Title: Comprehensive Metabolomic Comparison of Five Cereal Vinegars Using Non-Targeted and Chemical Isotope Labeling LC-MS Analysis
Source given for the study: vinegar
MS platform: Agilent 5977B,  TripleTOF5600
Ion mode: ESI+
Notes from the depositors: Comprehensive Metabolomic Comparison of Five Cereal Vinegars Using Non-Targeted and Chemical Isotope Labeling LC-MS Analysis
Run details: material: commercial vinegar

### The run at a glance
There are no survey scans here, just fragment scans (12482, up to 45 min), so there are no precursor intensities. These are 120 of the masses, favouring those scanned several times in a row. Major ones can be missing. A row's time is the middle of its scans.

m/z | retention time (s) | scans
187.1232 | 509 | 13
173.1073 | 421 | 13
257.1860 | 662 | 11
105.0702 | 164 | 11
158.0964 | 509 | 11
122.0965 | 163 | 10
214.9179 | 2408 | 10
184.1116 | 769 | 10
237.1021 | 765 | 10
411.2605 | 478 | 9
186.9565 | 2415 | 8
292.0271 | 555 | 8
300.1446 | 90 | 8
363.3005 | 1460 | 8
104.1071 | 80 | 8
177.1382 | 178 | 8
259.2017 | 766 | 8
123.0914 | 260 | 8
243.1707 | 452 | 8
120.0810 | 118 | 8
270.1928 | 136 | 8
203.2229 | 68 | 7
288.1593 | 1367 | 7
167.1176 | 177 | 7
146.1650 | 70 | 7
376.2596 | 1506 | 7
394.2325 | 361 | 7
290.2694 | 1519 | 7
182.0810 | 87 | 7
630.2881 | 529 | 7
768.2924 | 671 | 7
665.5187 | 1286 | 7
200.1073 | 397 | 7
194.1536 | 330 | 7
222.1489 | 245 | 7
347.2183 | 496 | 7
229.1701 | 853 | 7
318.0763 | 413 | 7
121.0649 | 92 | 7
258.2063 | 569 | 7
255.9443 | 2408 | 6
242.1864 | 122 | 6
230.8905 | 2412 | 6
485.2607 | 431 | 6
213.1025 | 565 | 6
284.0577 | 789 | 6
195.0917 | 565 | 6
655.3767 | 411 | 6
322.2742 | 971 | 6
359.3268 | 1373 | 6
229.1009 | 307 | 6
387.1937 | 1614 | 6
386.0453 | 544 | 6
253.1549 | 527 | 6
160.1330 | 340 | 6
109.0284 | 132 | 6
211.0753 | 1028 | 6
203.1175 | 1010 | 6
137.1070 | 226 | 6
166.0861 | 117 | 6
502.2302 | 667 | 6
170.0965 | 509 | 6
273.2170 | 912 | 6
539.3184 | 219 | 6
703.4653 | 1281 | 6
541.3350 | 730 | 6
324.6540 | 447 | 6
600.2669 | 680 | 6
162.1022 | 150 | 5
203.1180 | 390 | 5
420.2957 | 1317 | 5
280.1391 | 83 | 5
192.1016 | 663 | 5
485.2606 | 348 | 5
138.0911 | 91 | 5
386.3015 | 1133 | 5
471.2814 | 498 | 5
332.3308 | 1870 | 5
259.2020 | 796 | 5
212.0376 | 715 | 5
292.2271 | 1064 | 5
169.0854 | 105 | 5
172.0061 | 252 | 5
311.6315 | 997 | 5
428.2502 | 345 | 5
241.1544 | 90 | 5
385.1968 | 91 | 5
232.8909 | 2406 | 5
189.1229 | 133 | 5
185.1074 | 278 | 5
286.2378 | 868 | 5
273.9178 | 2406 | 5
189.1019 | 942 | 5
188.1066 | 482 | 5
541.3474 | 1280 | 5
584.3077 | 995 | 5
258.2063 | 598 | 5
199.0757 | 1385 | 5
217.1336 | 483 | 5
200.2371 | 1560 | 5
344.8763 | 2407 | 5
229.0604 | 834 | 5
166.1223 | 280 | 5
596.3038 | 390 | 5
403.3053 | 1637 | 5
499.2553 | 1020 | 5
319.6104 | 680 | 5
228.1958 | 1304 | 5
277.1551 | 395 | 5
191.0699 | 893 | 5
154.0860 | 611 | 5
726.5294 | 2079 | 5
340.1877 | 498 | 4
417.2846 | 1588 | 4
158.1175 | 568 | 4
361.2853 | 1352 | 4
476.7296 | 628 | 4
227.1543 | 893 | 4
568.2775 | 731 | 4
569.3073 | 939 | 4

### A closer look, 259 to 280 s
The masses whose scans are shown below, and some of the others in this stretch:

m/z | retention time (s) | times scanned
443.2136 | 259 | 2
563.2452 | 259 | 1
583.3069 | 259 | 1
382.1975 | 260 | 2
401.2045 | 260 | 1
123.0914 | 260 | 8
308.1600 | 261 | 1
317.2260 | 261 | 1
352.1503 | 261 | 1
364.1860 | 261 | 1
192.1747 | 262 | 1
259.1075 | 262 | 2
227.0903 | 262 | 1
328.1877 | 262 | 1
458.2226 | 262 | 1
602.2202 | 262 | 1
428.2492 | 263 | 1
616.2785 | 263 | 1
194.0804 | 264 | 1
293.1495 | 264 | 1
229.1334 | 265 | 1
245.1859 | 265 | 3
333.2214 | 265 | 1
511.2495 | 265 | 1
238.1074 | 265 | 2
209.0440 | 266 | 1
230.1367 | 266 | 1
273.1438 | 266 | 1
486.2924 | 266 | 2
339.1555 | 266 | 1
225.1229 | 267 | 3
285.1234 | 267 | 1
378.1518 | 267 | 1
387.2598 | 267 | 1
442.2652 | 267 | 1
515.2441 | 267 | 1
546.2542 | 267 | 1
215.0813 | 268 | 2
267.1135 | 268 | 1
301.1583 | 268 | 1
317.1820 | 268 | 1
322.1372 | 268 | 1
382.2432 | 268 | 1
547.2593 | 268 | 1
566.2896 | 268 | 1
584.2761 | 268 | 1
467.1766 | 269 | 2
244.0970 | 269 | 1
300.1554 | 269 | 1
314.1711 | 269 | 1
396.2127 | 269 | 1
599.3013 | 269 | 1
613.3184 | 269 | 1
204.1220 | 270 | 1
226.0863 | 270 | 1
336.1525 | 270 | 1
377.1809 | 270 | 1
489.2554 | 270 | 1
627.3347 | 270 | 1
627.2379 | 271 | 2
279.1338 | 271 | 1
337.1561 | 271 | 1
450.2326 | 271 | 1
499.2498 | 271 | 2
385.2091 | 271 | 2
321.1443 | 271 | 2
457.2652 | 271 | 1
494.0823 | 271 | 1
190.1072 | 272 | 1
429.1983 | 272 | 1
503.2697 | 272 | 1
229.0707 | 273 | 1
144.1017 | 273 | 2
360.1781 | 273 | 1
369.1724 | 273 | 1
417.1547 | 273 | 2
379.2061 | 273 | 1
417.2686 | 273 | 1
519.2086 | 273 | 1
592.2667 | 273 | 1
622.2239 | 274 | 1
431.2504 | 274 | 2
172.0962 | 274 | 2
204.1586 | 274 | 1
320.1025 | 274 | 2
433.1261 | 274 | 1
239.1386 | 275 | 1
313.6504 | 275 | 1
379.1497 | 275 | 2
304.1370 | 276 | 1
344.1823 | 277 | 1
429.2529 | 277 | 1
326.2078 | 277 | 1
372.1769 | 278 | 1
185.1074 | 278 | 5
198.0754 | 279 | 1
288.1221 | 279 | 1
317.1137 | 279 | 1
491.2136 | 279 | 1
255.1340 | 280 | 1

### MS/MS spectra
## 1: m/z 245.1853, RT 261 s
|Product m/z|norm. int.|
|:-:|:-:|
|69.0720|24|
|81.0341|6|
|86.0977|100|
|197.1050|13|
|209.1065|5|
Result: Likely formula C12H24N2O3 ([M+H]+, ion C12H25N2O3+). A better scan would help confirm this.
Fragment ions: 81.0341 C5H5O+; 86.0977 C5H12N+

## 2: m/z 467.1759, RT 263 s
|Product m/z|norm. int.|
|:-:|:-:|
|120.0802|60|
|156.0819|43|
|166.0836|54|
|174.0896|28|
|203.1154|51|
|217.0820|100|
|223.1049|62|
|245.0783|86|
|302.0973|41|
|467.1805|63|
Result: By mass alone: 156.0819 C11H10N+. Formula: undetermined. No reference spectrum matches.

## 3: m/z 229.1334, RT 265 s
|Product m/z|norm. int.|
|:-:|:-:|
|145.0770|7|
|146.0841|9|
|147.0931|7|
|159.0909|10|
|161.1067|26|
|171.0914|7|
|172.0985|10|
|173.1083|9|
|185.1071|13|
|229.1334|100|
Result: Likely formula C14H16N2O ([M+H]+, ion C14H17N2O+).
Fragment ions: 145.0770 C9H9N2+ (loss of C5H8O); 146.0841 C9H10N2+•; 147.0931 C9H11N2+ (loss of C5H6O); 161.1067 C10H13N2+ (loss of C4H4O); 171.0914 C11H11N2+ (loss of C3H6O); 173.1083 C11H13N2+ (loss of C3H4O); 185.1071 C12H13N2+ (loss of C2H4O); 229.1334 C14H17N2O+ (precursor)

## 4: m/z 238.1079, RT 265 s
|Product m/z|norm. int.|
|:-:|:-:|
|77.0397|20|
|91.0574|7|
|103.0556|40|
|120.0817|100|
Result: Likely N-lactoyl-phenylalanine, CC(O)C(=O)NC(Cc1ccccc1)C(=O)O (C12H15NO4, [M+H]+). Likely class: Carboxylic acids and derivatives.
Possible structures for C12H15NO4 [M+H]+ (probability): N-lactoyl-phenylalanine, CC(O)C(=O)NC(Cc1ccccc1)C(=O)O, p=88%; something else, p=12%
Fragment ions: 77.0397 C6H5+ phenyl; 103.0556 C8H7+; 120.0817 C8H10N+ phenylalanine immonium

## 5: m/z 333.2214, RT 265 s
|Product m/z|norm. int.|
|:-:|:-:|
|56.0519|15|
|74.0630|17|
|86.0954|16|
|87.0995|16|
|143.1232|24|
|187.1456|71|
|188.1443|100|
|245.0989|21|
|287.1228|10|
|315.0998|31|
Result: Likely formula C15H29N3O5 ([M+H]+, ion C15H30N3O5+). What was isolated is the M+1 isotope of that ion.

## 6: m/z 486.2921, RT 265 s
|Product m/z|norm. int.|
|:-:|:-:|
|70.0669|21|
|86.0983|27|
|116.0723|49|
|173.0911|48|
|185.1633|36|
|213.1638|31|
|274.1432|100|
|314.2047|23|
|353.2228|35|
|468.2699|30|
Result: Formula: undetermined. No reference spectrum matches.

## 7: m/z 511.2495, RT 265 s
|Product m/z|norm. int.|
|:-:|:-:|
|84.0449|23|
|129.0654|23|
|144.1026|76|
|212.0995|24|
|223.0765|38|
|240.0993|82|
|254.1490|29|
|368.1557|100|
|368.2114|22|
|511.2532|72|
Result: By mass alone: 84.0449 C4H6NO+. Formula: undetermined. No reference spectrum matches.

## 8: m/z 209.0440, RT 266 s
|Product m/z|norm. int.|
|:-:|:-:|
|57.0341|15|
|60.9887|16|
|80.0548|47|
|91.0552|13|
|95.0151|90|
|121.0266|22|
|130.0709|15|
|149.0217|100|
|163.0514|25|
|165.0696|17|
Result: By mass alone: 91.0552 C7H7+, 57.0341 C3H5O+. Formula: undetermined. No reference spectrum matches.

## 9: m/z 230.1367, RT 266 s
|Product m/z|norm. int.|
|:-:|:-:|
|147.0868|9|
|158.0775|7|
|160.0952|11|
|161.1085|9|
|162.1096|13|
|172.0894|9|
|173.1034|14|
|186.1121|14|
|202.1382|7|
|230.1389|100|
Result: Ion formula C14H17N2O+; adduct and structure open. What was isolated is the M+1 isotope of that ion.

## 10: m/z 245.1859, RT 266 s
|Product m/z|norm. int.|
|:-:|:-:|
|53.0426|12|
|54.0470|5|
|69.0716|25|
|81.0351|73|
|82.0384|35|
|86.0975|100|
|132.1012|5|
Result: Ion formula C12H25N2O3+; adduct and structure open. A better scan would help confirm this.

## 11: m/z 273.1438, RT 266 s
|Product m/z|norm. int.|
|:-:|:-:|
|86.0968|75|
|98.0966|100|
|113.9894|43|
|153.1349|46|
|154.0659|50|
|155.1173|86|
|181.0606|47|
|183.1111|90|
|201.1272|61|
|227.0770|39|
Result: Tentative composition C12H21N2O5+. A better scan would help confirm this.

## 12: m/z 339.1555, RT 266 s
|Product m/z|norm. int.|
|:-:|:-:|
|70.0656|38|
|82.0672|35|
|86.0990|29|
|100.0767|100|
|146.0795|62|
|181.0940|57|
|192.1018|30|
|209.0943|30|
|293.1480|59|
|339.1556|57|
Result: Tentative composition C16H23N2O6+. Another ion of the same compound would help confirm this.

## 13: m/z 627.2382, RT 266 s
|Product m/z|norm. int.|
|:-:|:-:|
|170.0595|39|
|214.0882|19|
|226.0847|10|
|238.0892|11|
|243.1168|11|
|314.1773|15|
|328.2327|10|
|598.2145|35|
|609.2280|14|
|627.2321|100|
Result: Precursor loses H2O to 609.2280. Ranked ion formulas (unconfirmed): C32H39N2O9S+ 0.08. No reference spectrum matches.

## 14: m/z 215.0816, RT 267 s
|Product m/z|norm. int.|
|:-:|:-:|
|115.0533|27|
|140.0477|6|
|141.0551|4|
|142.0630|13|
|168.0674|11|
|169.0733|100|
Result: Tentative composition C12H11N2O2+. The call may need more than this one scan.

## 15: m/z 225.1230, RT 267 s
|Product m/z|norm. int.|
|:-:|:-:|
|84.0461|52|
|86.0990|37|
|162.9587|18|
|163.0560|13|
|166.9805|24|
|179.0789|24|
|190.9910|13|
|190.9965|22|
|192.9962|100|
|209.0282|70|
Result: Tentative composition C11H17N2O3+. A better scan would help confirm this. Some main peaks are unassigned, so the spectrum may be mixed.

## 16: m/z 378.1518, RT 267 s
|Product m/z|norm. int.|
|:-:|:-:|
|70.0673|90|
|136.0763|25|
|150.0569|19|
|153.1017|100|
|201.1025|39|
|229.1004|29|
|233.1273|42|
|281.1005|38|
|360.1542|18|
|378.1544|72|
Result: Likely formula C15H27N3O4S2 ([M+H]+, ion C15H28N3O4S2+).
Possible structures for C15H27N3O4S2 [M+H]+ (probability): Pro-Met-Met, CSCCC(NC(=O)C(CCSC)NC(=O)C1CCCN1)C(=O)O, p=37%; Met-Pro-Met, CSCCC(N)C(=O)N1CCCC1C(=O)NC(CCSC)C(=O)O, p=24%; something else, p=39%
Fragment ions: 136.0763 C8H10NO+; 153.1017 C8H13N2O+; 201.1025 C12H13N2O+; 229.1004 C10H17N2O2S+; 281.1005 C10H21N2O3S2+ (loss of C5H7NO); 378.1544 C15H28N3O4S2+ (precursor)

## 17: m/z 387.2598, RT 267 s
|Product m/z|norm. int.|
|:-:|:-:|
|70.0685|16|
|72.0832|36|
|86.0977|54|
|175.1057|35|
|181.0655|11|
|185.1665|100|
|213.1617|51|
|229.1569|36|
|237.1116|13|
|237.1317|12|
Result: Likely formula C18H34N4O5 ([M+H]+, ion C18H35N4O5+).
Fragment ions: 86.0977 C5H12N+; 181.0655 C13H9O+; 185.1665 C10H21N2O+; 213.1617 C11H21N2O2+; 229.1569 C11H21N2O3+

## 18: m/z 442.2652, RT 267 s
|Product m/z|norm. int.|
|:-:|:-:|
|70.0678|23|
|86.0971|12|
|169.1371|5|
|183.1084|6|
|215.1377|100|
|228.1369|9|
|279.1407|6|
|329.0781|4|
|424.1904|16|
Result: Tentative composition C20H36N5O6+.
Fragment ions: 86.0971 C5H12N+; 183.1084 C4H15N4O4+

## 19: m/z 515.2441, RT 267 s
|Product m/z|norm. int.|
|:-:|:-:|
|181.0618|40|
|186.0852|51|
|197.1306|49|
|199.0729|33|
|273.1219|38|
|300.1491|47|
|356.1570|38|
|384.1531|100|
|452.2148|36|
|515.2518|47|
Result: Formula: undetermined. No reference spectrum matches.

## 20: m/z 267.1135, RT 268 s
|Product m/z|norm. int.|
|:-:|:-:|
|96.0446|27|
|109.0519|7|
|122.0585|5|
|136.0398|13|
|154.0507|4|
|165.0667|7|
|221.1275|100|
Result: Tentative composition C16H15N2O2+. Another ion of the same compound would help confirm this.

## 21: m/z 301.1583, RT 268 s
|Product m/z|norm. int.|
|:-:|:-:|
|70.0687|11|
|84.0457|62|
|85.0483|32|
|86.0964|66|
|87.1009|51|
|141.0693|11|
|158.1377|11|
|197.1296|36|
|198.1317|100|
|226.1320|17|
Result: Tentative composition C13H22N3O5+. What was isolated is the M+1 isotope of that ion.

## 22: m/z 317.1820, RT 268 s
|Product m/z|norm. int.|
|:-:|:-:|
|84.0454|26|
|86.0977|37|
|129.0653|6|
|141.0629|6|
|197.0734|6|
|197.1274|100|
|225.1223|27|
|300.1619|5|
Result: Tentative composition C13H25N4O5+. Another ion of the same compound would help confirm this.

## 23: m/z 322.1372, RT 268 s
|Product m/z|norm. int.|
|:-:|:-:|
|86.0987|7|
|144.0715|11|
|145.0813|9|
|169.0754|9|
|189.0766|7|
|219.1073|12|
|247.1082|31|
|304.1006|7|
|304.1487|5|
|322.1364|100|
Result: Ion formula C13H21N3NaO5+; adduct and structure open. Another ion of the same compound would help confirm this.

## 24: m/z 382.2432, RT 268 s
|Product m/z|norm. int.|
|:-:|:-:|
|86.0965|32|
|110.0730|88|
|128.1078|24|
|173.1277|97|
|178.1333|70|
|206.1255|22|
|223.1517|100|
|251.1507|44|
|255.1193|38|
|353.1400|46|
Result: [M+H]+ of C18H31N5O4; a weak lead is CCC(C)C(NC(=O)C(NC(=O)C(N)Cc1cnc[nH]1)C(C)CC)C(=O)O or something close to it. A better scan would help confirm this.
Possible structures for C18H31N5O4 [M+H]+ (probability): CCC(C)C(NC(=O)C(NC(=O)C(N)Cc1cnc[nH]1)C(C)CC)C(=O)O, p=5%; CC(C)CC(NC(=O)C(CC(C)C)NC(=O)C(N)Cc1cnc[nH]1)C(=O)O, p=4%; CCC(C)C(NC(=O)C(CC(C)C)NC(=O)C(N)Cc1cnc[nH]1)C(=O)O, p=3%; CCC(C)C(NC(=O)C(N)Cc1cnc[nH]1)C(=O)NC(CC(C)C)C(=O)O, p=3%; something else, p=85%
Fragment ions: 86.0965 C5H12N+; 128.1078 C7H14NO+; 178.1333 C10H16N3+; 206.1255 C6H16N5O3+; 251.1507 C12H19N4O2+

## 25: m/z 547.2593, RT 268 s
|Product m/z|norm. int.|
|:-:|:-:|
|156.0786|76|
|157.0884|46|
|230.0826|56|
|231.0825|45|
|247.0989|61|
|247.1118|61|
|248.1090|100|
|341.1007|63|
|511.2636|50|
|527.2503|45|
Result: Formula: undetermined. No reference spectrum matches.

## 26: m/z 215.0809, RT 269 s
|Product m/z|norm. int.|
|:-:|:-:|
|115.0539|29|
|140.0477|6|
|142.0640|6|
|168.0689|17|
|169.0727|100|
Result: Tentative composition C12H11N2O2+. The call may need more than this one scan.

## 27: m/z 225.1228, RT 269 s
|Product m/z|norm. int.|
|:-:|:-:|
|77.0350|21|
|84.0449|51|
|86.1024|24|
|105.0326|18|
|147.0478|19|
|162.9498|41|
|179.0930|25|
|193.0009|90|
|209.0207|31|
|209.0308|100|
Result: Tentative composition C11H17N2O3+. Some main peaks are unassigned, so the spectrum may be mixed.

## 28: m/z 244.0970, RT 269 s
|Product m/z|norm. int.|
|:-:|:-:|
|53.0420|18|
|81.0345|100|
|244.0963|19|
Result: Tentative composition C14H14NO3+.
Fragment ions: 81.0345 C5H5O+; 244.0963 C14H14NO3+ (precursor)

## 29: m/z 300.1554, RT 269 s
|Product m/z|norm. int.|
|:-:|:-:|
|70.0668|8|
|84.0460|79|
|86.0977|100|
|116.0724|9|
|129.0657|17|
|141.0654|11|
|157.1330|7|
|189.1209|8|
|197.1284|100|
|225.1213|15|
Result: Likely formula C13H21N3O5 ([M+H]+, ion C13H22N3O5+).
Fragment ions: 86.0977 C5H12N+; 129.0657 C5H9N2O2+; 141.0654 C6H9N2O2+; 157.1330 C8H17N2O+; 197.1284 C10H17N2O2+

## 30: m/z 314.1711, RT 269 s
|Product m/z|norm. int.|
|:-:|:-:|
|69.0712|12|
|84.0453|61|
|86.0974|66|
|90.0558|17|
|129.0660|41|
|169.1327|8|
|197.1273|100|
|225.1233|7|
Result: Ion formula C14H24N3O5+; adduct and structure open.
Fragment ions: 69.0712 C5H9+; 84.0453 C4H6NO+; 86.0974 C5H12N+; 90.0558 C3H8NO2+; 129.0660 C5H9N2O2+; 225.1233 C11H17N2O3+ (loss of C3H7NO2)

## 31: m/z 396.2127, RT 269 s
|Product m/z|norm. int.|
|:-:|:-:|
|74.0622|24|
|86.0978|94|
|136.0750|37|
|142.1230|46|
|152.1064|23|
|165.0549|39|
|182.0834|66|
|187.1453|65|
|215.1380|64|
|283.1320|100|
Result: [M+H]+ of C19H29N3O6; a weak lead is Ile-Thr-Tyr, CCC(C)C(N)C(=O)NC(C(=O)NC(Cc1ccc(O)cc1)C(=O)O)C(C)O or something close to it. Likely class: Polypeptides.
Possible structures for C19H29N3O6 [M+H]+ (probability): Ile-Thr-Tyr, CCC(C)C(N)C(=O)NC(C(=O)NC(Cc1ccc(O)cc1)C(=O)O)C(C)O, p=8%; Leu-Thr-Tyr, CC(C)CC(N)C(=O)NC(C(=O)NC(Cc1ccc(O)cc1)C(=O)O)C(C)O, p=6%; something else, p=86%
Fragment ions: 136.0750 C8H10NO+; 142.1230 C8H16NO+; 152.1064 C9H14NO+; 165.0549 C9H9O3+; 182.0834 C12H10N2+•; 187.1453 C9H19N2O2+

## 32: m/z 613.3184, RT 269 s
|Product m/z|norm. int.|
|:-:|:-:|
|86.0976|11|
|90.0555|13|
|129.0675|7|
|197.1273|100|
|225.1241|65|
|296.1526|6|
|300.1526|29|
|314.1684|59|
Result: By mass alone: 90.0555 C3H8NO2+, 86.0976 C5H12N+. Formula: undetermined. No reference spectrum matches.

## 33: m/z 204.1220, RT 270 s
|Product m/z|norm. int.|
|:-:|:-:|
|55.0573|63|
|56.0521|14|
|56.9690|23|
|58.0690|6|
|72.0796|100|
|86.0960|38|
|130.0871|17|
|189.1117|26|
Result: Ion formula C9H18NO4+; adduct and structure open.

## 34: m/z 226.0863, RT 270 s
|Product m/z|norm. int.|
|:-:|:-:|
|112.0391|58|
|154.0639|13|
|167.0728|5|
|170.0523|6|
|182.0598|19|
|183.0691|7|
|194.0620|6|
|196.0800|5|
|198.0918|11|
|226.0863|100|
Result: Likely formula C14H11NO2 ([M+H]+, ion C14H12NO2+).
Possible structures for C14H11NO2 [M+H]+ (probability): Murrayanine, COc1cc(C=O)cc2c1[nH]c1ccccc12, p=15%; N-methoxy-3-formylcarbazole, COn1c2ccccc2c2cc(C=O)ccc21, p=3%; something else, p=82%
Fragment ions: 112.0391 C5H6NO2+; 182.0598 C12H8NO+ (loss of C2H4O); 183.0691 C12H9NO+•; 198.0918 C13H12NO+ (loss of CO); 226.0863 C14H12NO2+ (precursor)

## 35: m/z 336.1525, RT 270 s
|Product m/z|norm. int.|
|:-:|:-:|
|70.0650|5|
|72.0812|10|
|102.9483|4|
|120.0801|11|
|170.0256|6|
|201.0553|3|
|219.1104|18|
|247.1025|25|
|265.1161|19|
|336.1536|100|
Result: Tentative composition C14H23N3NaO5+.
Fragment ions: 70.0650 C4H8N+; 72.0812 C4H10N+; 120.0801 C8H10N+; 201.0553 C12H9O3+; 219.1104 C10H16N2NaO2+; 265.1161 C11H18N2NaO4+ (loss of C3H5NO); 336.1536 C14H23N3NaO5+ (precursor)

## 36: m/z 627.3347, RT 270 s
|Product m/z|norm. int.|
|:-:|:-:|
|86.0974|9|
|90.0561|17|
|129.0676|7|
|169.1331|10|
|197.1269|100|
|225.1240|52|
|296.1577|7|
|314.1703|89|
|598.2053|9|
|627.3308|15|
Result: Tentative composition C28H47N6O10+. Another ion of the same compound would help confirm this.
Fragment ions: 86.0974 C5H12N+; 90.0561 C3H8NO2+; 169.1331 C9H17N2O+; 197.1269 C8H15N5O+•; 225.1240 C11H17N2O3+; 296.1577 C9H22N5O6+; 627.3308 C28H47N6O10+ (precursor)

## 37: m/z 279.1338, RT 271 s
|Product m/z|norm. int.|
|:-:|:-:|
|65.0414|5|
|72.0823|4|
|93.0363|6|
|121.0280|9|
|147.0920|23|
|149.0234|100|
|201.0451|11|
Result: Tentative composition C14H19N2O4+.
Fragment ions: 121.0280 C7H5O2+; 147.0920 C9H11N2+; 149.0234 C8H5O3+

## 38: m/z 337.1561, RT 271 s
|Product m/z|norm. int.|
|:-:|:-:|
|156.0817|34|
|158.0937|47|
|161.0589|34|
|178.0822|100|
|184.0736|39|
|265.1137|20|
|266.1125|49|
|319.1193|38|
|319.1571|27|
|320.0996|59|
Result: By mass alone: 156.0817 C11H10N+. Formula: undetermined. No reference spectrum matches.

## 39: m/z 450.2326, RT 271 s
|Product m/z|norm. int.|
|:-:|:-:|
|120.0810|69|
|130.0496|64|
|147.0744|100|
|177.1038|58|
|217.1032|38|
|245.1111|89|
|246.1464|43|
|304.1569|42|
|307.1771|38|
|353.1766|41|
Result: By mass alone: 130.0496 C5H8NO3+, 120.0810 C8H10N+. Formula: undetermined. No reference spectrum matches.

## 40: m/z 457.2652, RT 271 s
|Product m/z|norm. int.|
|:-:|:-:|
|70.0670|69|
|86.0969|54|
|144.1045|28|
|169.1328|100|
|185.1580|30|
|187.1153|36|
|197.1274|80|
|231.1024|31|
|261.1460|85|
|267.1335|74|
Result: Tentative composition C21H37N4O7+. A better scan would help confirm this.
Fragment ions: 86.0969 C5H12N+; 231.1024 C14H15O3+; 261.1460 C11H21N2O5+; 267.1335 C13H19N2O4+

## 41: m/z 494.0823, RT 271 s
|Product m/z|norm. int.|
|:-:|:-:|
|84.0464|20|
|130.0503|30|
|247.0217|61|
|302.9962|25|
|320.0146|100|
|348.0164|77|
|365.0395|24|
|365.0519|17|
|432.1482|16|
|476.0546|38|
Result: Precursor loses C5H7NO3 to 365.0395. By mass alone: 130.0503 C5H8NO3+. Formula: undetermined. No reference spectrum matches.

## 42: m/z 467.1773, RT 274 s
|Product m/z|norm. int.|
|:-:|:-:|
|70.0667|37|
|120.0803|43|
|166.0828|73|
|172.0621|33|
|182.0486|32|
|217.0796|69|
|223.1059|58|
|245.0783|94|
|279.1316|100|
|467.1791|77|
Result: Tentative composition C20H27N4O9+.
Fragment ions: 120.0803 C8H10N+; 166.0828 C4H12N3O4+; 172.0621 C7H10NO4+; 182.0486 C11H6N2O+•; 245.0783 C9H13N2O6+; 279.1316 C9H19N4O6+; 467.1791 C20H27N4O9+ (precursor)

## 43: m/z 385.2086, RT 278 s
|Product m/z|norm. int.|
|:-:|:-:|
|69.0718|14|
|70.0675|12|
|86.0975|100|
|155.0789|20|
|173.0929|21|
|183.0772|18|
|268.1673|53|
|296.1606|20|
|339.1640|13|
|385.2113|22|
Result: Tentative composition C17H29N4O6+.
Fragment ions: 86.0975 C5H12N+; 173.0929 C7H13N2O3+; 183.0772 C8H11N2O3+; 268.1673 C13H22N3O3+; 296.1606 C14H22N3O4+ (loss of C3H7NO2); 385.2113 C17H29N4O6+ (precursor)

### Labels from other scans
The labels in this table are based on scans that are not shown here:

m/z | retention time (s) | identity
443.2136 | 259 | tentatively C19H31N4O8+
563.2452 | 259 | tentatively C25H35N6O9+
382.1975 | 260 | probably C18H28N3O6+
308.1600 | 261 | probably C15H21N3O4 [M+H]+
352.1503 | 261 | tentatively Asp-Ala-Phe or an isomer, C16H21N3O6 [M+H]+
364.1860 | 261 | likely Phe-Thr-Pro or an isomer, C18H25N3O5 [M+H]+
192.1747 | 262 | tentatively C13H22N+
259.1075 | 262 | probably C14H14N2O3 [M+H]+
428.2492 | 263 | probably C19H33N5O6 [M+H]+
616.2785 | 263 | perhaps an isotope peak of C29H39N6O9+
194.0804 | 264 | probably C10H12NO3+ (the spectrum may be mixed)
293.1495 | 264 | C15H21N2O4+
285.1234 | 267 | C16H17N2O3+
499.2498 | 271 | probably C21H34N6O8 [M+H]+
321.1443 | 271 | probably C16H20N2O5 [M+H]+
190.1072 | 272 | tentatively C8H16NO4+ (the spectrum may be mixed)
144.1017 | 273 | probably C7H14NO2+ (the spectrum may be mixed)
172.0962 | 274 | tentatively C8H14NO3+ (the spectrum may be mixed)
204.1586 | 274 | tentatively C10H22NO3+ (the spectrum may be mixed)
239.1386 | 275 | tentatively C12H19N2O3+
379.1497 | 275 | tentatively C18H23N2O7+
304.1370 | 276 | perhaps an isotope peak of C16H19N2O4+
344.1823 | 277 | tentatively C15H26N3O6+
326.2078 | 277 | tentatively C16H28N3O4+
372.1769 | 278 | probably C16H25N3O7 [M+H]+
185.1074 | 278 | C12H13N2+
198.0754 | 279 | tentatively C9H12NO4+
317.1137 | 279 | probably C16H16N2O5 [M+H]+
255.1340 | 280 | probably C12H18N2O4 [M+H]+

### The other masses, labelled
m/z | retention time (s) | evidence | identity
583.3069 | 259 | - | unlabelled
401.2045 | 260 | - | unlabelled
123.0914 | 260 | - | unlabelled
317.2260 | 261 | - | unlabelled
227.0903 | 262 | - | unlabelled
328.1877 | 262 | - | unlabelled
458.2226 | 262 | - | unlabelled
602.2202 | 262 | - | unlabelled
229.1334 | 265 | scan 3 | probably C14H16N2O [M+H]+
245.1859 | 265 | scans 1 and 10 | probably C12H24N2O3 [M+H]+
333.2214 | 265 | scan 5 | perhaps an isotope peak of C15H30N3O5+
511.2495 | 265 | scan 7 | unlabelled
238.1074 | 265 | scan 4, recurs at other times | likely N-lactoyl-phenylalanine, C12H15NO4 [M+H]+ (perhaps background, or a peak's tail)
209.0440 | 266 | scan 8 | unlabelled
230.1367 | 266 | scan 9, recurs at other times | perhaps an isotope peak of C14H17N2O+ (perhaps background, or a peak's tail)
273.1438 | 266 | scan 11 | tentatively C12H21N2O5+
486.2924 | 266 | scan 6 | unlabelled
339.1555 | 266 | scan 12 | tentatively C16H23N2O6+
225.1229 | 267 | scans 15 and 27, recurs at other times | tentatively C11H17N2O3+ (the spectrum may be mixed) (perhaps background, or a peak's tail)
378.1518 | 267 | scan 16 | probably C15H27N3O4S2 [M+H]+
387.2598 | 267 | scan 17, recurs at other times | probably C18H34N4O5 [M+H]+ (perhaps background, or a peak's tail)
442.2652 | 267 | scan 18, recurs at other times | tentatively C20H36N5O6+ (perhaps background, or a peak's tail)
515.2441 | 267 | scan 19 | unlabelled
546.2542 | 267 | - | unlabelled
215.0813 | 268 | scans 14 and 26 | tentatively C12H11N2O2+
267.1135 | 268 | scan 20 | tentatively C16H15N2O2+
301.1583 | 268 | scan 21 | perhaps an isotope peak of C13H22N3O5+
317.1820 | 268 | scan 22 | tentatively C13H25N4O5+
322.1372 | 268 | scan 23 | probably C13H21N3NaO5+
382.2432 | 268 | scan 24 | tentatively CCC(C)C(NC(=O)C(NC(=O)C(N)Cc1cnc[nH]1)C(C)CC)C(=O)O or an isomer, C18H31N5O4 [M+H]+
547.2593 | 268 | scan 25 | unlabelled
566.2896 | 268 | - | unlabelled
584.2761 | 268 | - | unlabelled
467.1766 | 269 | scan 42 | tentatively C20H27N4O9+
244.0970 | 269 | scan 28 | tentatively C14H14NO3+
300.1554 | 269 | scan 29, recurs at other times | probably C13H21N3O5 [M+H]+ (perhaps background, or a peak's tail)
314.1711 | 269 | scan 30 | C14H24N3O5+
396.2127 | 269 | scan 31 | tentatively Ile-Thr-Tyr or an isomer, C19H29N3O6 [M+H]+
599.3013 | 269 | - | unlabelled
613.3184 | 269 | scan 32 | unlabelled
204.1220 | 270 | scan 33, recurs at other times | probably C9H18NO4+ (perhaps background, or a peak's tail)
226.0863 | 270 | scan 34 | probably C14H11NO2 [M+H]+
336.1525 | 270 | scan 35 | tentatively C14H23N3NaO5+
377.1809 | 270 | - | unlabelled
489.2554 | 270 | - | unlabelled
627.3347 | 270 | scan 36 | tentatively C28H47N6O10+
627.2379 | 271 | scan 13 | unlabelled
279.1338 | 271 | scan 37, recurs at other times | tentatively C14H19N2O4+ (perhaps background, or a peak's tail)
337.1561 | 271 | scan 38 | unlabelled
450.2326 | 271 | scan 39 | unlabelled
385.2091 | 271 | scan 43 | tentatively C17H29N4O6+
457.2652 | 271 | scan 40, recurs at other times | tentatively C21H37N4O7+ (perhaps background, or a peak's tail)
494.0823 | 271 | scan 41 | unlabelled
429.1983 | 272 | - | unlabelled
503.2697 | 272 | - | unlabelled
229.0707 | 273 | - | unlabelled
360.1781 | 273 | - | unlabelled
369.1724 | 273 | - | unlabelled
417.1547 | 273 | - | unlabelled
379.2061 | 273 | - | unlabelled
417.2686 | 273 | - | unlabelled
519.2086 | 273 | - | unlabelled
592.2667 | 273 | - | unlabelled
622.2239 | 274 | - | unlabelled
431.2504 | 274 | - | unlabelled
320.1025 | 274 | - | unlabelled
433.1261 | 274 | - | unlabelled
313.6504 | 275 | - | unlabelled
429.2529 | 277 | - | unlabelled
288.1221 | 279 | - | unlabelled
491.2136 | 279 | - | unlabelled